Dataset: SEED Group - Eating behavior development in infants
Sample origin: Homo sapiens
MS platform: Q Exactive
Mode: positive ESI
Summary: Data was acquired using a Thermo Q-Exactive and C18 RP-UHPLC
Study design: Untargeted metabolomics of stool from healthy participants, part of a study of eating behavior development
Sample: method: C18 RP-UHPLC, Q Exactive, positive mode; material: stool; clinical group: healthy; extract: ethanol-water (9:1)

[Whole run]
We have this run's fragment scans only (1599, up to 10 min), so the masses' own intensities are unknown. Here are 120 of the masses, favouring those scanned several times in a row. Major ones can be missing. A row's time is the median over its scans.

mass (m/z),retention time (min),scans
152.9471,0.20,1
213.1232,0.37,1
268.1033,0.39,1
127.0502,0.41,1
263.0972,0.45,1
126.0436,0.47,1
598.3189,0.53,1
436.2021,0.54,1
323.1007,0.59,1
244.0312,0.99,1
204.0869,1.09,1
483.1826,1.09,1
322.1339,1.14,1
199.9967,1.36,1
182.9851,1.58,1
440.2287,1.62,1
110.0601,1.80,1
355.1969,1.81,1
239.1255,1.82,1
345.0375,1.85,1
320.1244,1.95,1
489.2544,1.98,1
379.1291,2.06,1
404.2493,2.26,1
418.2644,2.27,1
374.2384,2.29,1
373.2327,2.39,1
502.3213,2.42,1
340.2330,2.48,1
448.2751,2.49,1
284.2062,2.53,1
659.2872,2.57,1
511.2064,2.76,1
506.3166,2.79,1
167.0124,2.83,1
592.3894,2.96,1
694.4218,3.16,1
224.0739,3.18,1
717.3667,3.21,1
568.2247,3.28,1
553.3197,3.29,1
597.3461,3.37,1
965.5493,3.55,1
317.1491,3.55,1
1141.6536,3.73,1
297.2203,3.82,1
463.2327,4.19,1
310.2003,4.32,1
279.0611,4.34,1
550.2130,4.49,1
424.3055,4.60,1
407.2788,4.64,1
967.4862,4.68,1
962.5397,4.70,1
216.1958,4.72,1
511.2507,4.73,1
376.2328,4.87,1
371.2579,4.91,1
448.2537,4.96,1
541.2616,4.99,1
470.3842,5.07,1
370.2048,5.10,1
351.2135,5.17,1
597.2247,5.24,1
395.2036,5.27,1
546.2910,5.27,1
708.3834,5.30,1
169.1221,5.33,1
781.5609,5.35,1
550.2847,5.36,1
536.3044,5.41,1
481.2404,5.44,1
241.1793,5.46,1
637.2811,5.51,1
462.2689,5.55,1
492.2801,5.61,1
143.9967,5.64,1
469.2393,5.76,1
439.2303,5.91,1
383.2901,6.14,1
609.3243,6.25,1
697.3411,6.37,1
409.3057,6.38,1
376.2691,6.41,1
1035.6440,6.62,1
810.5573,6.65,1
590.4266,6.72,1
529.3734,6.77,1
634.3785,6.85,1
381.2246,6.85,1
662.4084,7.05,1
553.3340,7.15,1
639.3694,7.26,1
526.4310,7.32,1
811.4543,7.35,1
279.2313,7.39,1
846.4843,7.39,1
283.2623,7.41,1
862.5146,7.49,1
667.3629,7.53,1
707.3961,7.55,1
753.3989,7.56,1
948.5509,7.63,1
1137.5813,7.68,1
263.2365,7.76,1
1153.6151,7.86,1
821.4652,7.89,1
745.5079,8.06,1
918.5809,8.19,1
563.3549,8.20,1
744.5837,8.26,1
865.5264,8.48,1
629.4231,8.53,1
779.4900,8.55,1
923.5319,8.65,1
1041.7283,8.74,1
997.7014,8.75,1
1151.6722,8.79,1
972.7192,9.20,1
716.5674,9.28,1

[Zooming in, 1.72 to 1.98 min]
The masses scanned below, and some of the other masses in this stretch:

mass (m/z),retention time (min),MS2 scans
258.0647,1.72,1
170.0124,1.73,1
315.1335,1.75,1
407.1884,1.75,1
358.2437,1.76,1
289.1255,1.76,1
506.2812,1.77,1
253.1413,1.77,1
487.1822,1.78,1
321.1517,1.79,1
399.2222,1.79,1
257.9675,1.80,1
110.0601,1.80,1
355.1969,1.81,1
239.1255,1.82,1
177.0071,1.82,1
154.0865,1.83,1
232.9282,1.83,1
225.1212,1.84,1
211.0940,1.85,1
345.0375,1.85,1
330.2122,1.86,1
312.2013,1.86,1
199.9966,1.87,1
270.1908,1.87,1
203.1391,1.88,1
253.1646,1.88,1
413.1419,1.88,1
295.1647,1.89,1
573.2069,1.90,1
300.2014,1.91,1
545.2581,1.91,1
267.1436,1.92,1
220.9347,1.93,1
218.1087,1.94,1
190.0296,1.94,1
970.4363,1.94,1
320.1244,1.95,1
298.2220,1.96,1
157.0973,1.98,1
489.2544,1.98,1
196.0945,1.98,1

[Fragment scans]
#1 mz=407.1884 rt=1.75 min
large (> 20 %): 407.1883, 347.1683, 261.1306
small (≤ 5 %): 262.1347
Ion C16H32NaO10+, likely [M+Na]+ of C16H32O10; structure open. Confidence 0.83.
Possible structures for C16H32O10 [M+Na]+ (probability):
  CC1OC(OCCOCCOCCOCCOCCO)C(O)C(O)C1O (in silico) (0.12)
  something else (0.88)
Annotated peaks:
  m/z 407.1883 C16H32NaO10+ (precursor)
  m/z 347.1683 C14H28NaO8+
  m/z 261.1306 C10H22NaO6+

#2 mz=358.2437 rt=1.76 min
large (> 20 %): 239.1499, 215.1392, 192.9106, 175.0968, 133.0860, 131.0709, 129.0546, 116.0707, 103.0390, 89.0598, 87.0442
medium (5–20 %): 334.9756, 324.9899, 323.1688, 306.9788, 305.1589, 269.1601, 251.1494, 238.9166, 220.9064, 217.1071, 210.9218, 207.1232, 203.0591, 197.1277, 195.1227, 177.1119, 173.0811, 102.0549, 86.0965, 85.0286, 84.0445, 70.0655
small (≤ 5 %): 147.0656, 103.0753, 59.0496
By mass alone: 131.0709 C6H11O3+, 129.0546 C6H9O3+, 116.0707 C5H10NO2+, 103.0390 C4H7O3+, 102.0549 C4H8NO2+, 89.0598 C4H9O2+, 87.0442 C4H7O2+, 86.0965 C5H12N+, 85.0286 C4H5O2+, 84.0445 C4H6NO+, 70.0655 C4H8N+.

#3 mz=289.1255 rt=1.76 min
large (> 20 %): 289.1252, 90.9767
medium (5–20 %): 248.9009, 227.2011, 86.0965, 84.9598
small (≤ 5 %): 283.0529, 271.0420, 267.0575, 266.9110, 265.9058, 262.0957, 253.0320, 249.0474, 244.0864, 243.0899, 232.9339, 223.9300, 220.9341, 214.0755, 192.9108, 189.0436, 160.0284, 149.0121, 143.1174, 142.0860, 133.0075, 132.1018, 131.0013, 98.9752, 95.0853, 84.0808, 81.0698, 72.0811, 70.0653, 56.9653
By mass alone: 132.1018 C6H14NO2+, 95.0853 C7H11+, 86.0965 C5H12N+, 84.0808 C5H10N+, 81.0698 C6H9+, 72.0811 C4H10N+, 70.0653 C4H8N+.

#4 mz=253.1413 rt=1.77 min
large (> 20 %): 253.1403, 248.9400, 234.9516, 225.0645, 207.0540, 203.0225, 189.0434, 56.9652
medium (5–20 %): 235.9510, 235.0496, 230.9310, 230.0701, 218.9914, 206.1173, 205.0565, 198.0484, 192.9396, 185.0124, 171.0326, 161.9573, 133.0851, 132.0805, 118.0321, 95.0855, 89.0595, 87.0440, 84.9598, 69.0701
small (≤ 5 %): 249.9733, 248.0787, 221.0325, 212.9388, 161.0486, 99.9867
Best ion formula, uncertain: C12H22NaO4+. This spectrum alone may not be enough to confirm it. Some main peaks are unassigned, so the spectrum may be mixed.

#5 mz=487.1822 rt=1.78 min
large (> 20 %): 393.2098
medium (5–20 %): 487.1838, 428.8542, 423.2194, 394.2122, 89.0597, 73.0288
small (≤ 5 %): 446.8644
By mass alone: 89.0597 C4H9O2+, 73.0288 C3H5O2+.

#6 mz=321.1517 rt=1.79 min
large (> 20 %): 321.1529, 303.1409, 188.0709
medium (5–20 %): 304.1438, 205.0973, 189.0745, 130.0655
Best ion formula, uncertain: C12H26NaO8+. This ion alone may not settle the call. Confidence 0.81.
Annotated peaks:
  m/z 321.1529 C12H26NaO8+ (precursor)
  m/z 303.1409 C12H24NaO7+

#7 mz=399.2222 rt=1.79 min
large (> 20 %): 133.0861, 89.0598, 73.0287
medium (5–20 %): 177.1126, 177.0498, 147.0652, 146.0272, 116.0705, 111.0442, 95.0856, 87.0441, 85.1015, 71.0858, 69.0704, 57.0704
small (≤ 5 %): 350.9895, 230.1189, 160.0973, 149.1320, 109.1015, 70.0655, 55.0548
Ion C17H35O10+, likely [M+H]+ of C17H34O10; structure open. Confidence 0.89.
Possible structures for C17H34O10 [M+H]+ (probability):
  O=COCCOCCOCCOCCOCCOCCOCCOCCO (in silico) (0.17)
  O=C(O)CCOCCOCCOCCOCCOCCOCCOCCO (0.15)
  something else (0.68)
Annotated peaks:
  m/z 177.1126 C8H17O4+
  m/z 149.1320 C11H17+
  m/z 147.0652 C6H11O4+
  m/z 111.0442 C6H7O2+
  m/z 109.1015 C8H13+
  m/z 95.0856 C7H11+
  m/z 89.0598 C4H9O2+
  m/z 87.0441 C4H7O2+
  m/z 85.1015 C6H13+
  m/z 73.0287 C3H5O2+
  m/z 71.0858 C5H11+
  m/z 69.0704 C5H9+
  m/z 57.0704 C4H9+
  m/z 55.0548 C4H7+

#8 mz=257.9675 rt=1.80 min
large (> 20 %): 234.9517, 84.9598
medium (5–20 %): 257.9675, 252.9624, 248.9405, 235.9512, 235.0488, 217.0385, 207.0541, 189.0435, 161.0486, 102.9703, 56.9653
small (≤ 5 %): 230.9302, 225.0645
Reads as inorganic or metal-containing ion. Confidence 0.80.

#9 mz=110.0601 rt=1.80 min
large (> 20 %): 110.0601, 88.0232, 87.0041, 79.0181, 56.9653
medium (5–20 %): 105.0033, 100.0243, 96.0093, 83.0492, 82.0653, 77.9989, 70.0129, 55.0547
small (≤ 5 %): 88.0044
Best ion formula, uncertain: C6H8NO+. May be an in-source fragment. Some main peaks are unassigned, so the spectrum may be mixed.

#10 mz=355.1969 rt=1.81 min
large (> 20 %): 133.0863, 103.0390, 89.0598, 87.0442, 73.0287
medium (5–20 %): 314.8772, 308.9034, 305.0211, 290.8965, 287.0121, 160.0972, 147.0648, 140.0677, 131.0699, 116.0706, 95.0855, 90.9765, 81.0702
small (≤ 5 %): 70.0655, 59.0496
Ion C15H31O9+, likely [M+H]+ of C15H30O9; structure open. A better scan would help confirm this. Confidence 0.80.
Possible structures for C15H30O9 [M+H]+ (probability):
  O=COCCOCCOCCOCCOCCOCCOCCO (in silico) (0.14)
  something else (0.86)
Annotated peaks:
  m/z 147.0648 C6H11O4+
  m/z 131.0699 C6H11O3+
  m/z 103.0390 C4H7O3+
  m/z 95.0855 C7H11+
  m/z 89.0598 C4H9O2+
  m/z 87.0442 C4H7O2+
  m/z 81.0702 C6H9+
  m/z 73.0287 C3H5O2+
  m/z 59.0496 C3H7O+

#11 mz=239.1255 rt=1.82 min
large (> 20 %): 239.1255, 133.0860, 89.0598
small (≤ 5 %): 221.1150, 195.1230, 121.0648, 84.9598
Best ion formula, uncertain: C11H20NaO4+. A better scan would help confirm this. Confidence 0.78.
Annotated peaks:
  m/z 239.1255 C11H20NaO4+ (precursor)
  m/z 221.1150 C11H18NaO3+
  m/z 121.0648 C8H9O+
  m/z 89.0598 C4H9O2+

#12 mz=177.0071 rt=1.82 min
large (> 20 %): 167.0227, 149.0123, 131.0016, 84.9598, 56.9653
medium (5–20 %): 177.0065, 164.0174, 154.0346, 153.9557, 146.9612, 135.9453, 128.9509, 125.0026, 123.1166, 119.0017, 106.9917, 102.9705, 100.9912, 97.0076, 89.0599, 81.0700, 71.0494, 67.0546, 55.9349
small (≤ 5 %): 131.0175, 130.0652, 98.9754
Likely calcium adduct ion: CaC4H9O5+. Confidence 0.91.

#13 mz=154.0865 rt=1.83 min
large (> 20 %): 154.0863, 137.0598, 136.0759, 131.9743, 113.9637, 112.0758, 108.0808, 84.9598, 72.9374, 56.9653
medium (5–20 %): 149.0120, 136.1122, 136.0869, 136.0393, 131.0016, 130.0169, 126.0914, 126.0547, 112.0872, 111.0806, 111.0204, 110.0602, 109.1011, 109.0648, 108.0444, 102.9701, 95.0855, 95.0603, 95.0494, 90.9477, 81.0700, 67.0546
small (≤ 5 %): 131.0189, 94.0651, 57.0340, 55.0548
Composition C8H12NO2+; not identified further. A better scan would help confirm this. Some main peaks are unassigned, so the spectrum may be mixed.

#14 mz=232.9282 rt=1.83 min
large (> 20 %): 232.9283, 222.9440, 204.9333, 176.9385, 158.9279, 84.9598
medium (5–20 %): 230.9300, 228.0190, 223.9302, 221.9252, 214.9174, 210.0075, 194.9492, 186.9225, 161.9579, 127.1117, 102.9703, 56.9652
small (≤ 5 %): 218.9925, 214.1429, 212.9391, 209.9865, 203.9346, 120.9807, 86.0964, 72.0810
Reads as inorganic or metal-containing ion. Confidence 0.80.

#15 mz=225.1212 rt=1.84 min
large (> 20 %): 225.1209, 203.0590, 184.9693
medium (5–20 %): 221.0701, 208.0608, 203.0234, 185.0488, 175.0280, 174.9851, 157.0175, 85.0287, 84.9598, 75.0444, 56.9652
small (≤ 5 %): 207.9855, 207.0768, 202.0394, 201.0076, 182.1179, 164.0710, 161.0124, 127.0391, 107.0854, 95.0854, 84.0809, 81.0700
Best ion formula, uncertain: C9H18N2NaO3+. This ion alone may not settle the call. Some main peaks are unassigned, so the spectrum may be mixed.

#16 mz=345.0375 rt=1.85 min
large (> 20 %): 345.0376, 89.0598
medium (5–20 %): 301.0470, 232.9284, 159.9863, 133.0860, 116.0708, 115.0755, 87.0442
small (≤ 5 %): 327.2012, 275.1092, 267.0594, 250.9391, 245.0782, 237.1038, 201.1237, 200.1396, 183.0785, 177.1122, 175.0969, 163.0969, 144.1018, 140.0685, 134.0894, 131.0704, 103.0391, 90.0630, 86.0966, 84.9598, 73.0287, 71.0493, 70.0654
Precursor loses CO2 to 301.0470. By mass alone: 144.1018 C7H14NO2+, 131.0704 C6H11O3+, 116.0708 C5H10NO2+, 115.0755 C6H11O2+, 103.0391 C4H7O3+, 89.0598 C4H9O2+, 87.0442 C4H7O2+, 86.0966 C5H12N+, 73.0287 C3H5O2+, 70.0654 C4H8N+.

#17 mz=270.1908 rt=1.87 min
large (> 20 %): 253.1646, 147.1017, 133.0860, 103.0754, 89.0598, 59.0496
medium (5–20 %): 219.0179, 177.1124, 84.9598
C11H24O6, seen as [M+NH4]+; assigned to 2,5,8,11,14-Pentaoxahexadecan-16-ol, COCCOCCOCCOCCOCCO. Confidence 0.91. Likely class: Organooxygen compounds.
Possible structures for C11H24O6 [M+NH4]+ (probability):
  2,5,8,11,14-Pentaoxahexadecan-16-ol, COCCOCCOCCOCCOCCO (0.91)
  something else (0.09)
Annotated peaks:
  m/z 253.1646 C11H25O6+
  m/z 177.1124 C8H17O4+
  m/z 147.1017 C7H15O3+ (piece *CCOCCOCCOC)
  m/z 103.0754 C5H11O2+ (piece *CCOCCOC)
  m/z 89.0598 C4H9O2+
  m/z 59.0496 C3H7O+

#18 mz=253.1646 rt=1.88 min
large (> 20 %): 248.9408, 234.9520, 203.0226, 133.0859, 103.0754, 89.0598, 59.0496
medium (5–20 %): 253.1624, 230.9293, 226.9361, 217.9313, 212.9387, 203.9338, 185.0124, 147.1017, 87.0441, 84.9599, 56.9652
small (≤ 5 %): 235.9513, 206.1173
Comes out with scan 17, and the two masses fit one molecule, C11H24O6, as [M+NH4]+ there and [M+H]+ here. The ion is then C11H25O6+.
Possible structures for C11H24O6 [M+H]+ (probability):
  2,5,8,11,14-Pentaoxahexadecan-16-ol, COCCOCCOCCOCCOCCO (0.34)
  something else (0.66)
Annotated peaks:
  m/z 253.1624 C11H25O6+ (precursor)
  m/z 147.1017 C7H15O3+
  m/z 103.0754 C5H11O2+
  m/z 89.0598 C4H9O2+
  m/z 87.0441 C4H7O2+
  m/z 59.0496 C3H7O+

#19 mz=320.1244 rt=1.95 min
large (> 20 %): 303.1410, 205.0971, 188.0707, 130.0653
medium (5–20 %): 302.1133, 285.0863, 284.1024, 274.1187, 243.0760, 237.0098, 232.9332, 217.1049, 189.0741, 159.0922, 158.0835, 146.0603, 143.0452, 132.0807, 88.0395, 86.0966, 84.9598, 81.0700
[M+H]+ of C15H17N3O5; a weak lead is aspartyltryptophan, NC(CC(=O)O)C(=O)NC(Cc1c[nH]c2ccccc12)C(=O)O or something close to it. Confidence 0.69.
Annotated peaks:
  m/z 302.1133 C15H16N3O4+
  m/z 285.0863 C15H13N2O4+
  m/z 284.1024 C15H14N3O3+
  m/z 274.1187 C14H16N3O3+
  m/z 243.0760 C13H11N2O3+
  m/z 205.0971 C11H13N2O2+
  m/z 188.0707 C11H10NO2+
  m/z 159.0922 C10H11N2+
  m/z 146.0603 C9H8NO+
  m/z 143.0452 C5H7N2O3+
  m/z 132.0807 C9H10N+
  m/z 130.0653 C9H8N+
  m/z 88.0395 C3H6NO2+
  m/z 86.0966 C5H12N+
  m/z 81.0700 C6H9+

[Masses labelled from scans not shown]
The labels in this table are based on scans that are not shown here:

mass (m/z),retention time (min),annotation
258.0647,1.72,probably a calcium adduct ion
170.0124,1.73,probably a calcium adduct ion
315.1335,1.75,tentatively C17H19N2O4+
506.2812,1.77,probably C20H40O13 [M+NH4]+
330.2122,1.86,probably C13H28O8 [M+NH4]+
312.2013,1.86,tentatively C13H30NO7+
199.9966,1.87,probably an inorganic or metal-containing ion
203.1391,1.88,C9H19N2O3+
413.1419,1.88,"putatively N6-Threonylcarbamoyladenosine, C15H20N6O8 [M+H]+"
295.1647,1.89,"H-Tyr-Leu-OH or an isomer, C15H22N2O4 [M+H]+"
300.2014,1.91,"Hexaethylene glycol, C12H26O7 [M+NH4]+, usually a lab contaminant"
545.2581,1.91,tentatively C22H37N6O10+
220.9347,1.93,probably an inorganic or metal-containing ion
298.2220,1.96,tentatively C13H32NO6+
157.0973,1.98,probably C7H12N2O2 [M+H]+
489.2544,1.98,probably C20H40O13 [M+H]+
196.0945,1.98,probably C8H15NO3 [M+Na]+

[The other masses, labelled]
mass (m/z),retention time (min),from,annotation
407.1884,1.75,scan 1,probably C16H32O10 [M+Na]+
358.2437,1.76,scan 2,not assigned
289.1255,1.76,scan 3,not assigned
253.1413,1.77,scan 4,tentatively C12H22NaO4+ (the spectrum may be mixed)
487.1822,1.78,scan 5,not assigned
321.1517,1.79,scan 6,tentatively C12H26NaO8+
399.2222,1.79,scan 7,probably C17H34O10 [M+H]+
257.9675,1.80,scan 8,probably an inorganic or metal-containing ion
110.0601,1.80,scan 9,tentatively C6H8NO+ (the spectrum may be mixed)
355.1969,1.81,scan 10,probably C15H30O9 [M+H]+
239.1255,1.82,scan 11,tentatively C11H20NaO4+
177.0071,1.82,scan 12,probably a calcium adduct ion
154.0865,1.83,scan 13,probably C8H12NO2+ (the spectrum may be mixed)
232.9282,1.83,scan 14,probably an inorganic or metal-containing ion
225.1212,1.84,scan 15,tentatively C9H18N2NaO3+ (the spectrum may be mixed)
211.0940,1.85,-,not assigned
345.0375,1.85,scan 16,not assigned
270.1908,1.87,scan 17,"2,5,8,11,14-Pentaoxahexadecan-16-ol, C11H24O6 [M+NH4]+, usually a lab contaminant"
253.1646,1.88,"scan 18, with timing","probably [M+H]+ of the molecule that gives 270.1908 (2,5,8,11,14-Pentaoxahexadecan-16-ol), usually a lab contaminant"
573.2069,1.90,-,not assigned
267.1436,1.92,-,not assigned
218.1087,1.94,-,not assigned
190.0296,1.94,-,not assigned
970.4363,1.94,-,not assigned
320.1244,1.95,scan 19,"tentatively aspartyltryptophan or an isomer, C15H17N3O5 [M+H]+"

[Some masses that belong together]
- At 1.87 min, 2 masses probably come from one molecule, 2,5,8,11,14-Pentaoxahexadecan-16-ol (C11H24O6), usually a lab contaminant: 270.1908 [M+NH4]+ and 253.1646 [M+H]+.